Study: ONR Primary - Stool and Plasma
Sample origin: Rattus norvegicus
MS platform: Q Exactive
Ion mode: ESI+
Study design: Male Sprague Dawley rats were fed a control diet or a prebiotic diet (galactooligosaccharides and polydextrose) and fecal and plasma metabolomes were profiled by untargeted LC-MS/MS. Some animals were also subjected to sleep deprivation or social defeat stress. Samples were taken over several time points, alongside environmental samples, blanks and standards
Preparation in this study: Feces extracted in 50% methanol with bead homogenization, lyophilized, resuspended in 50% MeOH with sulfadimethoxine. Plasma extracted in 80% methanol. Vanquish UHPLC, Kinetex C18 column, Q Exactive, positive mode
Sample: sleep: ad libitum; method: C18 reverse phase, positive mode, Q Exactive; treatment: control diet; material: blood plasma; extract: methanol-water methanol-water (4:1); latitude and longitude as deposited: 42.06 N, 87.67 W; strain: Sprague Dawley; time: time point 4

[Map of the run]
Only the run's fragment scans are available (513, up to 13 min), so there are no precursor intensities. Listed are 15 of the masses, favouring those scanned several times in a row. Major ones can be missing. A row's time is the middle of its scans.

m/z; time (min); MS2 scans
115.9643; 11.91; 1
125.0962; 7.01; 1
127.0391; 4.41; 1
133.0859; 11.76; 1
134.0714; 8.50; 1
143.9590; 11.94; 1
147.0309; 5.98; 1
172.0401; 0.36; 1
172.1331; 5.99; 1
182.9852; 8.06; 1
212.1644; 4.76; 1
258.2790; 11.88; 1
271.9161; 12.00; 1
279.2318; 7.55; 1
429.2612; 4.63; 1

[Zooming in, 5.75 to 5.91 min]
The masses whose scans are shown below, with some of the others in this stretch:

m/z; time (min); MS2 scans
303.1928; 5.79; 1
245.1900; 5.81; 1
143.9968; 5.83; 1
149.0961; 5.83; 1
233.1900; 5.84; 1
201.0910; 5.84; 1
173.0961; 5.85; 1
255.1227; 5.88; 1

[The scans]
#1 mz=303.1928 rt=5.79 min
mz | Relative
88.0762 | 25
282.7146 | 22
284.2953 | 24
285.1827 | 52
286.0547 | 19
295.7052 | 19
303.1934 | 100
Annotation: Best ion formula, uncertain: C17H28NaO3+. This scan alone may not settle the call.

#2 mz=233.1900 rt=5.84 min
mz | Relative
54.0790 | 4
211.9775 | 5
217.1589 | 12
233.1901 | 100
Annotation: Best ion formula, uncertain: C16H25O+. Estimated probability 0.90.
Peak assignments: 233.1901 C16H25O+ (precursor) | 217.1589 C15H21O+ (CH4 lost)
Chance of each structure for C16H24O [M+H]+: 11% C=C1CCCC2(C)C1CCC2C(C)C=CC=O | 5% 1-(2,6,6-Trimethyl-2-cyclohexen-1-yl)-1,6-heptadien-3-one, C=CCCC(=O)C=CC1C(C)=CCCC1(C)C | 4% 4-[(4-tert-butylphenyl)methyl]oxane, CC(C)(C)c1ccc(CC2CCOCC2)cc1 | 80% not listed

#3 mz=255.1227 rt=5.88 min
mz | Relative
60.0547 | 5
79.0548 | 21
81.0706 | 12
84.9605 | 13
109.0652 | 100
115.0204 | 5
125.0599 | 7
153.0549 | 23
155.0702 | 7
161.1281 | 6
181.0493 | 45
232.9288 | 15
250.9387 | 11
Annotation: Ion C13H19O5+, likely [M+H]+ of C13H18O5; structure open. Estimated probability 0.82.
Peak assignments: 181.0493 C9H9O4+ (C4H10O lost) | 155.0702 C8H11O3+ (C5H8O2 lost) | 153.0549 C8H9O3+ (C5H10O2 lost) | 125.0599 C7H9O2+ (C6H10O3 lost) | 109.0652 C7H9O+ (C6H10O4 lost) | 81.0706 C6H9+ (C7H10O5 lost) | 79.0548 C6H7+ (C7H12O5 lost)

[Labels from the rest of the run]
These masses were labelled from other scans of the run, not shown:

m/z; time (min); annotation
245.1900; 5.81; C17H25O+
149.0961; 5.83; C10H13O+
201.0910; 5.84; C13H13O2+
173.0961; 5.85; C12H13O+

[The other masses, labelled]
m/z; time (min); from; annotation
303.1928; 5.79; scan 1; tentatively C17H28NaO3+
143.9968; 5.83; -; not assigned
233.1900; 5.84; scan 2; tentatively C16H25O+
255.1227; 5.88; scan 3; probably C13H18O5 [M+H]+